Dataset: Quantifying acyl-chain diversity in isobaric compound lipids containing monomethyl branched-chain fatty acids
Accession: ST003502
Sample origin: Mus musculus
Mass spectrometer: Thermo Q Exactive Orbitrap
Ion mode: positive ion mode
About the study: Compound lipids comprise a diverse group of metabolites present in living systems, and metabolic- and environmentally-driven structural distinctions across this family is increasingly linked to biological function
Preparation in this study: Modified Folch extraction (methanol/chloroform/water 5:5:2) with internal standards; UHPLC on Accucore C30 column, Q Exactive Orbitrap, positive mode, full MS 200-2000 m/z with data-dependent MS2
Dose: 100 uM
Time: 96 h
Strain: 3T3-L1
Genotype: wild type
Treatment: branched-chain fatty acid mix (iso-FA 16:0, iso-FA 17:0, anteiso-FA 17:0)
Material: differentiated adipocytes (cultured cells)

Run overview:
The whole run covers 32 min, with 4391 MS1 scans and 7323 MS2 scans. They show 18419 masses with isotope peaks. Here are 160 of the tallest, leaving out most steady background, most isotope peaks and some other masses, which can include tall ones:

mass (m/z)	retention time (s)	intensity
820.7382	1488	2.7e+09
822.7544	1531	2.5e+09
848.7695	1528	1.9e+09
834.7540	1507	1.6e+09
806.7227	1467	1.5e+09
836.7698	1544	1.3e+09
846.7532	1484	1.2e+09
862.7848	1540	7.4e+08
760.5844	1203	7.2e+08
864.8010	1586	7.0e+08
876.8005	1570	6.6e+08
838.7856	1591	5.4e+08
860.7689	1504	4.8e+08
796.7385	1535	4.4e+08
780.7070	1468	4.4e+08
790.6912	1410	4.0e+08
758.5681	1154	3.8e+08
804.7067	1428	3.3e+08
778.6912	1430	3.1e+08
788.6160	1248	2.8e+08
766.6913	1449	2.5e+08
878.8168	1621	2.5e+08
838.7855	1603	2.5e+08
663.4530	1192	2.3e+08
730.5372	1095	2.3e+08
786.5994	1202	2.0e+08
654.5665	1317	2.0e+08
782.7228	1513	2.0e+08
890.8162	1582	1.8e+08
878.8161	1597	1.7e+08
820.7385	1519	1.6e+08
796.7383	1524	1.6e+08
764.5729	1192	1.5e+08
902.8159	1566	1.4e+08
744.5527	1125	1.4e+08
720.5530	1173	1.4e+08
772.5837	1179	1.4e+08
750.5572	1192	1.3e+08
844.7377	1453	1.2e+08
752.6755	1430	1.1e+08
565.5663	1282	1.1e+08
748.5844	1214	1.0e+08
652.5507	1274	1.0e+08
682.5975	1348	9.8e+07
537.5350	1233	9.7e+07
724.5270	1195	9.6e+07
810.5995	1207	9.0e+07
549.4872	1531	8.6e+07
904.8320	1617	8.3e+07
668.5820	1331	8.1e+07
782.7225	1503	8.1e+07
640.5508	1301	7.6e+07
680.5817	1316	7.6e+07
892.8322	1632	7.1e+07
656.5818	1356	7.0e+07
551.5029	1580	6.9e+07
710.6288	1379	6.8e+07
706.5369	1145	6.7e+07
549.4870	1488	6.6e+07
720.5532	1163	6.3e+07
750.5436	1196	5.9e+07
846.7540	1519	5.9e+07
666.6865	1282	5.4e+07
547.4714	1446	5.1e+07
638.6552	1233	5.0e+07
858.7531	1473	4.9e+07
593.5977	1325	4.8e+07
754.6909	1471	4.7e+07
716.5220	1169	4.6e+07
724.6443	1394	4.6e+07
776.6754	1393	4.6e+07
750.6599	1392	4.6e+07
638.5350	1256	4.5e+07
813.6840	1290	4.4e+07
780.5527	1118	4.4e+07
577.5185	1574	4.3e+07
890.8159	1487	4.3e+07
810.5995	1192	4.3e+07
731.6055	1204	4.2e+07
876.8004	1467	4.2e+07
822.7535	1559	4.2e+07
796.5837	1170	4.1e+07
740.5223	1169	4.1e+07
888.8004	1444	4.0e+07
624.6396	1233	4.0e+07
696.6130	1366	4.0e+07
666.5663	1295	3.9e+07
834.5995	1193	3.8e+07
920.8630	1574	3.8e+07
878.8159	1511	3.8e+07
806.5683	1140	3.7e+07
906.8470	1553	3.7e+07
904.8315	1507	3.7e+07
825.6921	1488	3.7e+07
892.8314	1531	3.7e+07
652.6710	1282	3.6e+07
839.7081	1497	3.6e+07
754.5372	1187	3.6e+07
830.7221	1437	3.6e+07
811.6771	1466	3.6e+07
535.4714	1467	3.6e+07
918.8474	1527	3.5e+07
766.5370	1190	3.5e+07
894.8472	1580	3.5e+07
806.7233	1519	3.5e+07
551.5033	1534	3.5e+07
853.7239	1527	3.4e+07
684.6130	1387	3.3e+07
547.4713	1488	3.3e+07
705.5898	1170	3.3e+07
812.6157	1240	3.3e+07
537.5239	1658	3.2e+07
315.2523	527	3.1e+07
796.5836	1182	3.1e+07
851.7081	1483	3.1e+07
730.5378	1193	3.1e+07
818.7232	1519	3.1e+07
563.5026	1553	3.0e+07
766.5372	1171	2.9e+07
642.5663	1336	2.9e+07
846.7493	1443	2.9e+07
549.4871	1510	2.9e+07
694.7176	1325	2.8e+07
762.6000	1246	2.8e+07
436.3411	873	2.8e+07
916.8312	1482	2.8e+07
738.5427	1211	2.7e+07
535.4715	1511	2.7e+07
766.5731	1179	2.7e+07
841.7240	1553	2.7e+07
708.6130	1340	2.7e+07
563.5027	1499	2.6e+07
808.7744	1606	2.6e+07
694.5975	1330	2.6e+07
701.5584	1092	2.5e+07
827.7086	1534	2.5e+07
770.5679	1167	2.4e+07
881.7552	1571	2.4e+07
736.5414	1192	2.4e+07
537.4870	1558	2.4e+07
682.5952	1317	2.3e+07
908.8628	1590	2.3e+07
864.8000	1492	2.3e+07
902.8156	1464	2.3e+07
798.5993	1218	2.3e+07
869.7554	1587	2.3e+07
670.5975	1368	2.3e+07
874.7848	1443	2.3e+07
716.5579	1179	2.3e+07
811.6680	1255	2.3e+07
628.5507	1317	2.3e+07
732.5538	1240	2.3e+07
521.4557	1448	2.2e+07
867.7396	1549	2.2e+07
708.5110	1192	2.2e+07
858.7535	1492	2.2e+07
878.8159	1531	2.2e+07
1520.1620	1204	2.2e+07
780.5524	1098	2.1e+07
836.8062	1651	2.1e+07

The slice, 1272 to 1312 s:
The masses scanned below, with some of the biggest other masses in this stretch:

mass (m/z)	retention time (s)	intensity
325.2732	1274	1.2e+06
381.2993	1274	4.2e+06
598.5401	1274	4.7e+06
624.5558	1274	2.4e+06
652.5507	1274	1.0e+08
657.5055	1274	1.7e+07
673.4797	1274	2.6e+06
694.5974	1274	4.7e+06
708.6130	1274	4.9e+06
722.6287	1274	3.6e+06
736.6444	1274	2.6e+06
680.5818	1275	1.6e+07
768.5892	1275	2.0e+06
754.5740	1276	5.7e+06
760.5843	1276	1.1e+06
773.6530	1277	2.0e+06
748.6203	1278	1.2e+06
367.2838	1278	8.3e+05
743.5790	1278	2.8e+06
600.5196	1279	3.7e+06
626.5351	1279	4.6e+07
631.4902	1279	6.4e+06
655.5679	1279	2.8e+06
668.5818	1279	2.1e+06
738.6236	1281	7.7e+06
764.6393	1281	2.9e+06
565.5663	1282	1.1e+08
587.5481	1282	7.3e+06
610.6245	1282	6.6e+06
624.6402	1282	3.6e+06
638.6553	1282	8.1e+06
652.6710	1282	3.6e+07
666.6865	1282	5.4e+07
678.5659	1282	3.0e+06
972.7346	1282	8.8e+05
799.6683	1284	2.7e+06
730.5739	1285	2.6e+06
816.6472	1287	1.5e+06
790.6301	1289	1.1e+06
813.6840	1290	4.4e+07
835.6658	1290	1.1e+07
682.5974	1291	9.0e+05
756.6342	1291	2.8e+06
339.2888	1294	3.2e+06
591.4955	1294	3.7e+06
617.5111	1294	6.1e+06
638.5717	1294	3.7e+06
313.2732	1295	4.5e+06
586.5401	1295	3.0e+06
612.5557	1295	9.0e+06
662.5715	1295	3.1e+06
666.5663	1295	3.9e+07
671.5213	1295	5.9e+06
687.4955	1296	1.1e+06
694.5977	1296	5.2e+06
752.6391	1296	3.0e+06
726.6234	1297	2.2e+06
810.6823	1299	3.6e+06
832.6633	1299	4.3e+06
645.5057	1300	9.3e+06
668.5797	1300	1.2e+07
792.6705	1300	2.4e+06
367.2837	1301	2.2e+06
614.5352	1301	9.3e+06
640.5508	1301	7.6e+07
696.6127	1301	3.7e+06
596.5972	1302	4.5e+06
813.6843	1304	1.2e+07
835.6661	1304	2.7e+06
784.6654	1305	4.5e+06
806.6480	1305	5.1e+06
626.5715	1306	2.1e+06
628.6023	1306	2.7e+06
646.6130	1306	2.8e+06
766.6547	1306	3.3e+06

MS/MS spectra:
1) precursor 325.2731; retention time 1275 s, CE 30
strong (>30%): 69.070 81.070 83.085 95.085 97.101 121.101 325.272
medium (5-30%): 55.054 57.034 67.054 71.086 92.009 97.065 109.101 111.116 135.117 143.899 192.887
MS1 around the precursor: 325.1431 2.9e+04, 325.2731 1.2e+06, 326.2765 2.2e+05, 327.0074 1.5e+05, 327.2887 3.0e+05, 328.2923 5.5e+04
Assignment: Fragment formulas: 95.085 C7H11+, 83.085 C6H11+, 81.070 C6H9+, 69.070 C5H9+. The ion is C20H37O3+.

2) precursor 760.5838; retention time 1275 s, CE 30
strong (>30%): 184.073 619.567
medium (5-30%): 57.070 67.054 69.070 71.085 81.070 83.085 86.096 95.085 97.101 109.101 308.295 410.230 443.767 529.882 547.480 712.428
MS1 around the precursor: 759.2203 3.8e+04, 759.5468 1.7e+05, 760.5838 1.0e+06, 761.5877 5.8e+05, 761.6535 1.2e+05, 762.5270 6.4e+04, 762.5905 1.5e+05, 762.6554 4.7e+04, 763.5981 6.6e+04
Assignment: The ion is C42H83NO8P+.

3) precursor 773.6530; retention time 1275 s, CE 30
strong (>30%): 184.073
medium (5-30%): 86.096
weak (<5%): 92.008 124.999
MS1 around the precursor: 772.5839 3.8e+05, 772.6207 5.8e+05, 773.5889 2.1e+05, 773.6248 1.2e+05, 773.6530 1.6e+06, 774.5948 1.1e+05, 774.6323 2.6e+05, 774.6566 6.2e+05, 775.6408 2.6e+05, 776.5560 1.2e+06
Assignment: Peaks explained: 184.073 C5H15NO4P+, 86.096 C5H12N+. Lipid: SM 39:1;O2 (C44H89N2O6P, [M+H]+).

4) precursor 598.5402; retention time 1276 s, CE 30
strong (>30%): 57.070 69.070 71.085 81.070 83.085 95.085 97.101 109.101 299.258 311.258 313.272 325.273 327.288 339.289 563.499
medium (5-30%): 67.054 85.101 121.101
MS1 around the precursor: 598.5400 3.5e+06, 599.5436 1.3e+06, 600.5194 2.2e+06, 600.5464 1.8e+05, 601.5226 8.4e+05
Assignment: [M+NH4]+ of DG 33:1, C36H68O5 (rule-based lipid annotation). Sum composition; the individual chains are not resolved.

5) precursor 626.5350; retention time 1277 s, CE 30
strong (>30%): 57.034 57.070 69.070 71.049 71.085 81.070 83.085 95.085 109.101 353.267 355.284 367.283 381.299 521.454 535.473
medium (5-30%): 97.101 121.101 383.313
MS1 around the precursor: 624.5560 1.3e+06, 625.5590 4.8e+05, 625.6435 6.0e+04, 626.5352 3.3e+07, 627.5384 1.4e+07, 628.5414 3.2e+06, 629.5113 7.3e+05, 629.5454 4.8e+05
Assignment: The ion is C37H72NO6+.

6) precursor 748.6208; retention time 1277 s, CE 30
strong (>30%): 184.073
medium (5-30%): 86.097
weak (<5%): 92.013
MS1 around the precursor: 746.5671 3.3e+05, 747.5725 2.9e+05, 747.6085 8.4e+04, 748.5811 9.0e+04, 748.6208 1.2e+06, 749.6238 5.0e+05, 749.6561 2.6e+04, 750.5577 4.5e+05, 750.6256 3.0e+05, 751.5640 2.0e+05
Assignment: Fragments: 184.073 C5H15NO4P+, 86.097 C5H12N+. Level 3: PC O-34:0 | C42H86NO7P | [M+H]+.

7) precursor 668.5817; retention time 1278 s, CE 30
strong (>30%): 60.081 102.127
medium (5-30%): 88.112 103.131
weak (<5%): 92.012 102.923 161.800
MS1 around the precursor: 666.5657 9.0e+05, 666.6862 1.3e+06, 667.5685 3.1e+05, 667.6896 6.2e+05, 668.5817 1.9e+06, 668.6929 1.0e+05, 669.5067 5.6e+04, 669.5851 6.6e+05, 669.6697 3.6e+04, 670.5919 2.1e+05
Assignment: The ion is best explained as C40H78NO6+.

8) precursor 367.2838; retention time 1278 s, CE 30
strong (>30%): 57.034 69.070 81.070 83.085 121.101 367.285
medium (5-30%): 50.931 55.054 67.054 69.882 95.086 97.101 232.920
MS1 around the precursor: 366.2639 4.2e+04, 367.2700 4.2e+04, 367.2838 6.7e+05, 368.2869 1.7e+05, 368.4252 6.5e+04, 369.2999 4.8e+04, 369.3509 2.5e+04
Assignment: Comes out with scan 5, whose fragments include this mass, so it may be a piece broken off in the ion source. Without that clue: The ion is C22H39O4+.

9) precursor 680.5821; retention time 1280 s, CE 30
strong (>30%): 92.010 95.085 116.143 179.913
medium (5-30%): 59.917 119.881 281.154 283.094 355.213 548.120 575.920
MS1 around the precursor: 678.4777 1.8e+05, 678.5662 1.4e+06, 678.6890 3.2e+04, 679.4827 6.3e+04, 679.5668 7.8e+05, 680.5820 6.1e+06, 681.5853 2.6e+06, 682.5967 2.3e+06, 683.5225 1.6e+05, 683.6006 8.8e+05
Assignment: Ion formula probably C41H78NO6+.

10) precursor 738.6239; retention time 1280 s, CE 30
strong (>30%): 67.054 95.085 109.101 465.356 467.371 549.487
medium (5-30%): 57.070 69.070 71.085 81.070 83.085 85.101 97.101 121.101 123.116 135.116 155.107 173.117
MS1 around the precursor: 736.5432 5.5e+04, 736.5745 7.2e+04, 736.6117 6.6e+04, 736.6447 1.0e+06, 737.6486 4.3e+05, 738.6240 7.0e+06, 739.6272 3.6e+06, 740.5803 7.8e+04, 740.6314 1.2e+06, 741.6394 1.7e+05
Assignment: The ion is C44H84NO7+.

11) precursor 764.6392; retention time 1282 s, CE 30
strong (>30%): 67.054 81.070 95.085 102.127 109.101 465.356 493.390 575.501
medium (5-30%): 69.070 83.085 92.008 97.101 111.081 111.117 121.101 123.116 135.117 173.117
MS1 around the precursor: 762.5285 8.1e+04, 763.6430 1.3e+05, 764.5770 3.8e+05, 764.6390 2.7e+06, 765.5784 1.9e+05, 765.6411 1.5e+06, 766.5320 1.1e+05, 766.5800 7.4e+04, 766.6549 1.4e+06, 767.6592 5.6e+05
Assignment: Fragments: 575.501 C37H67O4+, 465.356 C28H49O5+, 109.101 C8H13+, 95.085 C7H11+, 81.070 C6H9+, 67.054 C5H7+. The ion is C46H86NO7+.

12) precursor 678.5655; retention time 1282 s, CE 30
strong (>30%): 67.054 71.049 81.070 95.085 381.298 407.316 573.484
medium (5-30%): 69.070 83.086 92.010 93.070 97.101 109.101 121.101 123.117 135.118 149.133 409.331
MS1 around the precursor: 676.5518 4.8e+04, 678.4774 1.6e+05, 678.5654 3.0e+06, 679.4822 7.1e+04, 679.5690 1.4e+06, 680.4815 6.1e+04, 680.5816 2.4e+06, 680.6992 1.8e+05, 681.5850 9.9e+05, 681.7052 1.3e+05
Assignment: Likely formula C41H72O6 ([M+NH4]+, ion C41H76NO6+).

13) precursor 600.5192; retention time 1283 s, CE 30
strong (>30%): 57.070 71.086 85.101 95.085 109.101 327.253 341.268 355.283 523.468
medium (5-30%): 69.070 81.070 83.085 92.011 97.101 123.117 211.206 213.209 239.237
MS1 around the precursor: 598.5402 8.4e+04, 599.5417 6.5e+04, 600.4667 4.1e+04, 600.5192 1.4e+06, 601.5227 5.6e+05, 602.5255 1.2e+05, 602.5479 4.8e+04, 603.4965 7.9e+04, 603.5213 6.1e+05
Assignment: Fragment formulas: 355.283 C21H39O4+, 327.253 C19H35O4+, 57.070 C4H9+. Likely formula C35H66O6 ([M+NH4]+, ion C35H70NO6+).

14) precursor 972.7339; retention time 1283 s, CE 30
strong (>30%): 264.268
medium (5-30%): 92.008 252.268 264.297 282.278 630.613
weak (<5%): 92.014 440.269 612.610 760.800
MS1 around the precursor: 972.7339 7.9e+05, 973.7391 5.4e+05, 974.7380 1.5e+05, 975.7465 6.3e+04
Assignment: Likely formula C54H101NO13 ([M+H]+, ion C54H102NO13+). Likely class: Sphingolipids.

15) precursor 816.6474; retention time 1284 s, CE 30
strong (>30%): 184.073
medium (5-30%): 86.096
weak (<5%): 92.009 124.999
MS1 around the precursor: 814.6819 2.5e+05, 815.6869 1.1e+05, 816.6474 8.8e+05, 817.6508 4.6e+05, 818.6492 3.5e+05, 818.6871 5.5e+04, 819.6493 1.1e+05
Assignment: Level 3: PC 38:1 | C46H90NO8P | [M+H]+.

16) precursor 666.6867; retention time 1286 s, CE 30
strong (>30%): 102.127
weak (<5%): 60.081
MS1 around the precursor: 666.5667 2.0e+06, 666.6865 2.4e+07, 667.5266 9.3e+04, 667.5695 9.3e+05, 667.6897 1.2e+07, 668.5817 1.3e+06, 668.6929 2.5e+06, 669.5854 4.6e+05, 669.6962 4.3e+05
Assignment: Fragments with one fitting formula: 102.127 C6H16N+. Ranked ion formulas (unconfirmed): C42H88N3O2+ 0.75.

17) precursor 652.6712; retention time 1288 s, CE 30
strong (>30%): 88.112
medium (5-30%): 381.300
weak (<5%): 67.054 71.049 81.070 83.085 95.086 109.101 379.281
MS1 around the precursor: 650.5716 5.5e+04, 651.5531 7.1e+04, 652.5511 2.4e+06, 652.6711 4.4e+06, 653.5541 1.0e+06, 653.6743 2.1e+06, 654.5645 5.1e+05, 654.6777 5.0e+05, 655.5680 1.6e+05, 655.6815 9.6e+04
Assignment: Fragments with one fitting formula: 88.112 C5H14N+. Ranked ion formulas (unconfirmed): C41H86N3O2+ 0.22.

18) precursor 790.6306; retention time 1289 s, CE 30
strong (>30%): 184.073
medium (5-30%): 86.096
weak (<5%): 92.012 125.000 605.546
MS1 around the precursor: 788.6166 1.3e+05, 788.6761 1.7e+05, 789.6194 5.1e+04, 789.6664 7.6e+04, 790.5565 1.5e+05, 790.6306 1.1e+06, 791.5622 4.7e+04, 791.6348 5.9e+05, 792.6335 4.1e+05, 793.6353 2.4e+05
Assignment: Peaks explained: 184.073 C5H15NO4P+, 86.096 C5H12N+. Fragments are those of a phosphatidylcholine. Mass fits PC 36:0, C44H88NO8P, as [M+H]+.

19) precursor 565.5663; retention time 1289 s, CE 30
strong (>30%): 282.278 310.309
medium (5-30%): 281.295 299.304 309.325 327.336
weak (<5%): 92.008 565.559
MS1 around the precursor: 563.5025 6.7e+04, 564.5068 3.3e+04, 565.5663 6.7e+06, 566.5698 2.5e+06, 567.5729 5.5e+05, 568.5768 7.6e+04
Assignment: Tentatively N-[2-(hexadecanoylamino)ethyl]octadecanamide, CCCCCCCCCCCCCCCCCC(=O)NCCNC(=O)CCCCCCCCCCCCCCC or a related isomer (C36H72N2O2, [M+H]+).

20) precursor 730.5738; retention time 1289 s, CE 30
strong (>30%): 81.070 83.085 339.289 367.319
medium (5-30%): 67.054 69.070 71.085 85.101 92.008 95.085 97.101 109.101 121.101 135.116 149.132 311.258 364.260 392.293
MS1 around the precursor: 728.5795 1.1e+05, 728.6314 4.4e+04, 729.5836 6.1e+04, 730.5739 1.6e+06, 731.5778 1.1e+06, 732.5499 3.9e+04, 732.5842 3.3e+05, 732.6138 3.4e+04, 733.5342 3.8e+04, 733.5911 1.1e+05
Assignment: Fragments: 367.319 C23H43O3+, 339.289 C21H39O3+. The ion is C41H81NO7P+.

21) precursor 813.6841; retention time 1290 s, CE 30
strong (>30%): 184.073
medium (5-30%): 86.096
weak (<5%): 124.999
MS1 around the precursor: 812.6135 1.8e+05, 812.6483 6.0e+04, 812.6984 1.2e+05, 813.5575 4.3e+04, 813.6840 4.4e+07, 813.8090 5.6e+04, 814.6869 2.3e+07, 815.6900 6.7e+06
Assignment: Assigned ions: 184.073 C5H15NO4P+, 86.096 C5H12N+. Level 3: SM 42:2;O2 | C47H93N2O6P | [M+H]+.

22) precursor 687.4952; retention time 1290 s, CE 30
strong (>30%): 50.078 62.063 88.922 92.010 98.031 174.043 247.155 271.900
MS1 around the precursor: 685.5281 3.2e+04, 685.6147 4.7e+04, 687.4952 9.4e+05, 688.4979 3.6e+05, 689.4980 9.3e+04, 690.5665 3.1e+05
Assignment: The ion is C40H72KO6+. This ion alone may not settle the call. Some main peaks are unassigned, so the spectrum may be mixed.

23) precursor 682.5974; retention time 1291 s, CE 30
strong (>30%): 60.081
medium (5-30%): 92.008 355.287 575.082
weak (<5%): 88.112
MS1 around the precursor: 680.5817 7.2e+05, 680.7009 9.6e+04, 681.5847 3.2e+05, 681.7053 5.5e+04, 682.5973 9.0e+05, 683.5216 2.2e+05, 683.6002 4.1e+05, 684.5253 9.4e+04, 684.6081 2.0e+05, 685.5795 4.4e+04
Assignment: Fragments with one fitting formula: 60.081 C3H10N+. Ranked ion formulas (unconfirmed): C41H80NO6+ 0.87.

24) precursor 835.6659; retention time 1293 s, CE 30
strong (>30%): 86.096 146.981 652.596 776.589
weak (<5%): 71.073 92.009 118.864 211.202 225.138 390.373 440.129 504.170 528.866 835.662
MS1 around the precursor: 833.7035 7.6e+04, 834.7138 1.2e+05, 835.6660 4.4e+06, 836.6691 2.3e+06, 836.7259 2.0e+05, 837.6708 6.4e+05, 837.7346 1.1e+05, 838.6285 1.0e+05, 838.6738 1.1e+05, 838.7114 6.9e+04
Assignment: Elutes with scan 21, and together they fit one molecule, C47H93N2O6P, as [M+H]+ there and [M+Na]+ here. That would make the ion C47H93N2NaO6P+.

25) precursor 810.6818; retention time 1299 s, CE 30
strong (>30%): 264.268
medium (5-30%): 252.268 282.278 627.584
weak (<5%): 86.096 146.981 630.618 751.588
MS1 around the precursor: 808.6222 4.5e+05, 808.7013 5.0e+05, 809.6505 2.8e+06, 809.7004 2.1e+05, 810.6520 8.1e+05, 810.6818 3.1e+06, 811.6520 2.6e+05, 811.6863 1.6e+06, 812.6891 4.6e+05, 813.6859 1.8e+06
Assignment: The fragments point to hexosylceramide: HexCer 18:1;O2/24:1, C48H91NO8, [M+H]+.

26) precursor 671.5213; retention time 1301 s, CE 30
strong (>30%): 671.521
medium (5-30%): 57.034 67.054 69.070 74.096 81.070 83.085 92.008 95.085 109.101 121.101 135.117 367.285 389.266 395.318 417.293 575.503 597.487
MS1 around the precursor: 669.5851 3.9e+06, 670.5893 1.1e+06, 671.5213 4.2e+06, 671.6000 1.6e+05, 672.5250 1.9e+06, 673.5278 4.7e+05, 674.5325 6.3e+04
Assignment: Elutes with scan 22, and together they fit one molecule, C40H72O6, as [M+K]+ there and [M+Na]+ here. That would make the ion C40H72NaO6+.

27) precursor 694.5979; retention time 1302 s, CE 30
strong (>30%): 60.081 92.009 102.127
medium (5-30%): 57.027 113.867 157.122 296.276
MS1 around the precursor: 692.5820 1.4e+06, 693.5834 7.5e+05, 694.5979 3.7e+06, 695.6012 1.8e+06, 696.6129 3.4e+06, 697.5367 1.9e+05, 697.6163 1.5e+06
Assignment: Ion formula probably C42H80NO6+. A better scan would help confirm this.

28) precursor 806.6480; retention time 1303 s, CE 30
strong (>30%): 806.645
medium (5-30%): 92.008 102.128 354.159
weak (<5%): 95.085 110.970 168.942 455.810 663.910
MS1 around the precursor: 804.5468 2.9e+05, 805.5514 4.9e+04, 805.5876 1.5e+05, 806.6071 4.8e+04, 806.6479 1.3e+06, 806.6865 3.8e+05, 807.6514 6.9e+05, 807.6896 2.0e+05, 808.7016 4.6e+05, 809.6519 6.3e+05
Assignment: The ion is C46H89NNaO8+. This ion alone may not settle the call.

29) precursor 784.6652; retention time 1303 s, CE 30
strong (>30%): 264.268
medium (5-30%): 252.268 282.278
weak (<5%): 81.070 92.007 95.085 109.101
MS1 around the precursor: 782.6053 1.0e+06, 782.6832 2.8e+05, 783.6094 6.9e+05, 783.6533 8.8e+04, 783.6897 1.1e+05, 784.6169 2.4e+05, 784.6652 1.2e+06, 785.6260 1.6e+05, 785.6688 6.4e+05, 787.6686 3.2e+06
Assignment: Assigned product ions: 282.278 C18H36NO+, 264.268 C18H34N+, 252.268 C17H34N+. Fragments are those of a hexosylceramide. Mass fits HexCer 18:1;O2/22:0, C46H89NO8, as [M+H]+. Double-bond positions are not determined.

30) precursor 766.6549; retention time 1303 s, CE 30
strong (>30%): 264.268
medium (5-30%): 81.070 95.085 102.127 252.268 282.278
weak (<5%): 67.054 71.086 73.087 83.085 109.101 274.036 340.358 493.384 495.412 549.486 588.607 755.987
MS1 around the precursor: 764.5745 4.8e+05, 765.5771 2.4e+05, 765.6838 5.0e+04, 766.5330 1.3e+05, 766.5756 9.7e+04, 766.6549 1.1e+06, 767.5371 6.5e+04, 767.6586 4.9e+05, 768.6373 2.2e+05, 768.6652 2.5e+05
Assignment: Assigned ions: 282.278 C18H36NO+, 264.268 C18H34N+, 252.268 C17H34N+, 102.127 C6H16N+, 95.085 C7H11+, 81.070 C6H9+. Probably HexCer 40:1;O2, C46H89NO8, as [M+H-H2O]+.

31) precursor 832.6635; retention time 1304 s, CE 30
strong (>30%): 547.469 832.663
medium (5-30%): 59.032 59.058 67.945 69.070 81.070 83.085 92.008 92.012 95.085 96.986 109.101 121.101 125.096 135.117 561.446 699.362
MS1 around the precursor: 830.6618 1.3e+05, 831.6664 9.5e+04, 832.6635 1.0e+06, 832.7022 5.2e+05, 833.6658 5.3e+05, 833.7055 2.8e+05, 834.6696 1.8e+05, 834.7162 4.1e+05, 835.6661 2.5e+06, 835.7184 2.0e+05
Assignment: Elutes with scan 25, and together they fit one molecule, C48H91NO8, as [M+H]+ there and [M+Na]+ here. Probably HexCer 42:2;O2, C48H91NO8, as [M+Na]+. This ion alone may not settle the call.

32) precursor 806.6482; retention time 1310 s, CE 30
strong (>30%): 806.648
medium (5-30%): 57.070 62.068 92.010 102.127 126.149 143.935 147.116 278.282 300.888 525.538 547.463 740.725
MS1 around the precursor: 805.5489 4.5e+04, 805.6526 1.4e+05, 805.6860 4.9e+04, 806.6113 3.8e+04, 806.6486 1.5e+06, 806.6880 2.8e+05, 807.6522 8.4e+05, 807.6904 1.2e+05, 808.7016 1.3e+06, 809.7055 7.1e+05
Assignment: Appears at about the same time as scan 29, and together they fit one molecule, C46H89NO8, as [M+H]+ there and [M+Na]+ here. The ion is then C46H89NNaO8+.

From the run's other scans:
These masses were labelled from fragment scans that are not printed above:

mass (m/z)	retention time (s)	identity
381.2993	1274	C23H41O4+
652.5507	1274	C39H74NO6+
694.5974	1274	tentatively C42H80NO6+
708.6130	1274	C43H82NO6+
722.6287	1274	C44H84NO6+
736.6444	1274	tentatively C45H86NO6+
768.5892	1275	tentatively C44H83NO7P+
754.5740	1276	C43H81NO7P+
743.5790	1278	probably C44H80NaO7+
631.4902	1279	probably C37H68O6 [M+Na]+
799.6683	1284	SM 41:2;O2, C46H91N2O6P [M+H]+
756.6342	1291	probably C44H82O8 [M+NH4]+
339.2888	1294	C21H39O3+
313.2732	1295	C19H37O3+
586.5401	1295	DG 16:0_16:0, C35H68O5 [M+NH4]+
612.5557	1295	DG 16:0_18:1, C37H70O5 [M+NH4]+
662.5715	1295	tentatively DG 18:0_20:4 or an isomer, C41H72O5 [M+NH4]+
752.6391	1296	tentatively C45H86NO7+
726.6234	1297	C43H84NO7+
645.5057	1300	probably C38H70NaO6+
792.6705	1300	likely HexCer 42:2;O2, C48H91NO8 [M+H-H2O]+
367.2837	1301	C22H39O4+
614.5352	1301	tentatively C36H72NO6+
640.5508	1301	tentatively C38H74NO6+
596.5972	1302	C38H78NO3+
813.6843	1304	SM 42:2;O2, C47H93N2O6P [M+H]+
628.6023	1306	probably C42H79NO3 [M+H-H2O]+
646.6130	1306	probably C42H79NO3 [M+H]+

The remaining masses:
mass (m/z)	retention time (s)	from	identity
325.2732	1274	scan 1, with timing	C20H37O3+, probably an in-source fragment of the molecule that gives 598.5401 (DG 33:1)
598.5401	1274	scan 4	DG 33:1, C36H68O5 [M+NH4]+
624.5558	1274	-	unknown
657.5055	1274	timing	probably [M+Na]+ of the molecule that gives 652.5507 (C39H70O6)
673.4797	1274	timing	probably [M+K]+ of the molecule that gives 652.5507 (C39H70O6)
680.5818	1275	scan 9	tentatively C41H78NO6+
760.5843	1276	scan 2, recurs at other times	C42H83NO8P+ (perhaps background, or a peak's tail)
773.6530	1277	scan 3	SM 39:1;O2, C44H89N2O6P [M+H]+
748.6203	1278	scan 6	PC O-34:0, C42H86NO7P [M+H]+
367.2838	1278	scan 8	C22H39O4+
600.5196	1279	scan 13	probably C35H66O6 [M+NH4]+
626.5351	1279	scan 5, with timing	probably [M+NH4]+ of the molecule that gives 631.4902 (C37H68O6)
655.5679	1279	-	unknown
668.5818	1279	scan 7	C40H78NO6+
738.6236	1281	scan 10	C44H84NO7+
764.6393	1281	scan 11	C46H86NO7+
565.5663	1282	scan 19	tentatively N-[2-(hexadecanoylamino)ethyl]octadecanamide or an isomer, C36H72N2O2 [M+H]+, usually a lab contaminant
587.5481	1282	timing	probably [M+Na]+ of the molecule that gives 565.5663 (tentatively N-[2-(hexadecanoylamino)ethyl]octadecanamide or an isomer), usually a lab contaminant
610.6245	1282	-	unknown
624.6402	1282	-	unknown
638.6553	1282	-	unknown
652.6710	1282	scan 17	unknown
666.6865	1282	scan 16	unknown
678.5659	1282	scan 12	probably C41H72O6 [M+NH4]+
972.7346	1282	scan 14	probably C54H101NO13 [M+H]+
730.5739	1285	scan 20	C41H81NO7P+
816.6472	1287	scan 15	PC 38:1, C46H90NO8P [M+H]+
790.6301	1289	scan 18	PC 36:0, C44H88NO8P [M+H]+
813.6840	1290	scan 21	SM 42:2;O2, C47H93N2O6P [M+H]+
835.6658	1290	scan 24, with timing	probably [M+Na]+ of the molecule that gives 813.6840 (SM 42:2;O2)
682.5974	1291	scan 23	unknown
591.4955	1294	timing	probably [M+Na]+ of the molecule that gives 586.5401 (DG 16:0_16:0)
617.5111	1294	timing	probably [M+Na]+ of the molecule that gives 612.5557 (DG 16:0_18:1)
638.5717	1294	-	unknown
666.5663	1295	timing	probably [M+NH4]+ of the molecule that gives 671.5213 (tentatively C40H72O6)
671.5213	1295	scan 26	tentatively C40H72NaO6+, which with 666.5663 and 687.4955 fits [M+Na]+ of C40H72O6
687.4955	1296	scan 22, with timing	probably [M+K]+ of the molecule that gives 671.5213 (tentatively C40H72O6)
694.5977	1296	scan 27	tentatively C42H80NO6+
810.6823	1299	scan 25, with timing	probably [M+H]+ of the molecule that gives 832.6633 (likely HexCer 42:2;O2)
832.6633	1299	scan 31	likely HexCer 42:2;O2, C48H91NO8 [M+Na]+
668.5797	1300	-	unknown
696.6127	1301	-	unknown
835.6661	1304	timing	probably [M+Na]+ of the molecule that gives 813.6843 (SM 42:2;O2)
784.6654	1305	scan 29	HexCer 18:1;O2/22:0, C46H89NO8 [M+H]+
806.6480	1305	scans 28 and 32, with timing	probably [M+Na]+ of the molecule that gives 784.6654 (HexCer 18:1;O2/22:0)
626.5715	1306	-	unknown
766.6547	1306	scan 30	likely HexCer 40:1;O2, C46H89NO8 [M+H-H2O]+

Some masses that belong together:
- At 1274 s, 2 masses probably come from one molecule, DG 33:1 (C36H68O5): 598.5401 [M+NH4]+ and 325.2732 fragment.
- At 1274 s, 3 masses probably come from one molecule, C39H70O6: 652.5507 [M+NH4]+, 657.5055 [M+Na]+ and 673.4797 [M+K]+.
- At 1279 s, 2 masses probably come from one molecule, C37H68O6: 631.4902 [M+Na]+ and 626.5351 [M+NH4]+.
- At 1282 s, 2 masses probably come from one molecule, tentatively N-[2-(hexadecanoylamino)ethyl]octadecanamide or an isomer (C36H72N2O2), usually a lab contaminant: 565.5663 [M+H]+ and 587.5481 [M+Na]+.
- At 1290 s, 2 masses probably come from one molecule, SM 42:2;O2 (C47H93N2O6P): 813.6840 [M+H]+ and 835.6658 [M+Na]+.
- At 1295 s, 2 masses probably come from one molecule, DG 16:0_18:1 (C37H70O5): 612.5557 [M+NH4]+ and 617.5111 [M+Na]+.
- At 1295 s, 2 masses probably come from one molecule, DG 16:0_16:0 (C35H68O5): 586.5401 [M+NH4]+ and 591.4955 [M+Na]+.
- At 1295 s, 3 masses probably come from one molecule, C40H72O6: 671.5213 [M+Na]+, 666.5663 [M+NH4]+ and 687.4955 [M+K]+.
- At 1299 s, 2 masses probably come from one molecule, likely HexCer 42:2;O2 (C48H91NO8): 832.6633 [M+Na]+ and 810.6823 [M+H]+.
- At 1304 s, 2 masses probably come from one molecule, SM 42:2;O2 (C47H93N2O6P): 813.6843 [M+H]+ and 835.6661 [M+Na]+.
- At 1305 s, 2 masses probably come from one molecule, HexCer 18:1;O2/22:0 (C46H89NO8): 784.6654 [M+H]+ and 806.6480 [M+Na]+.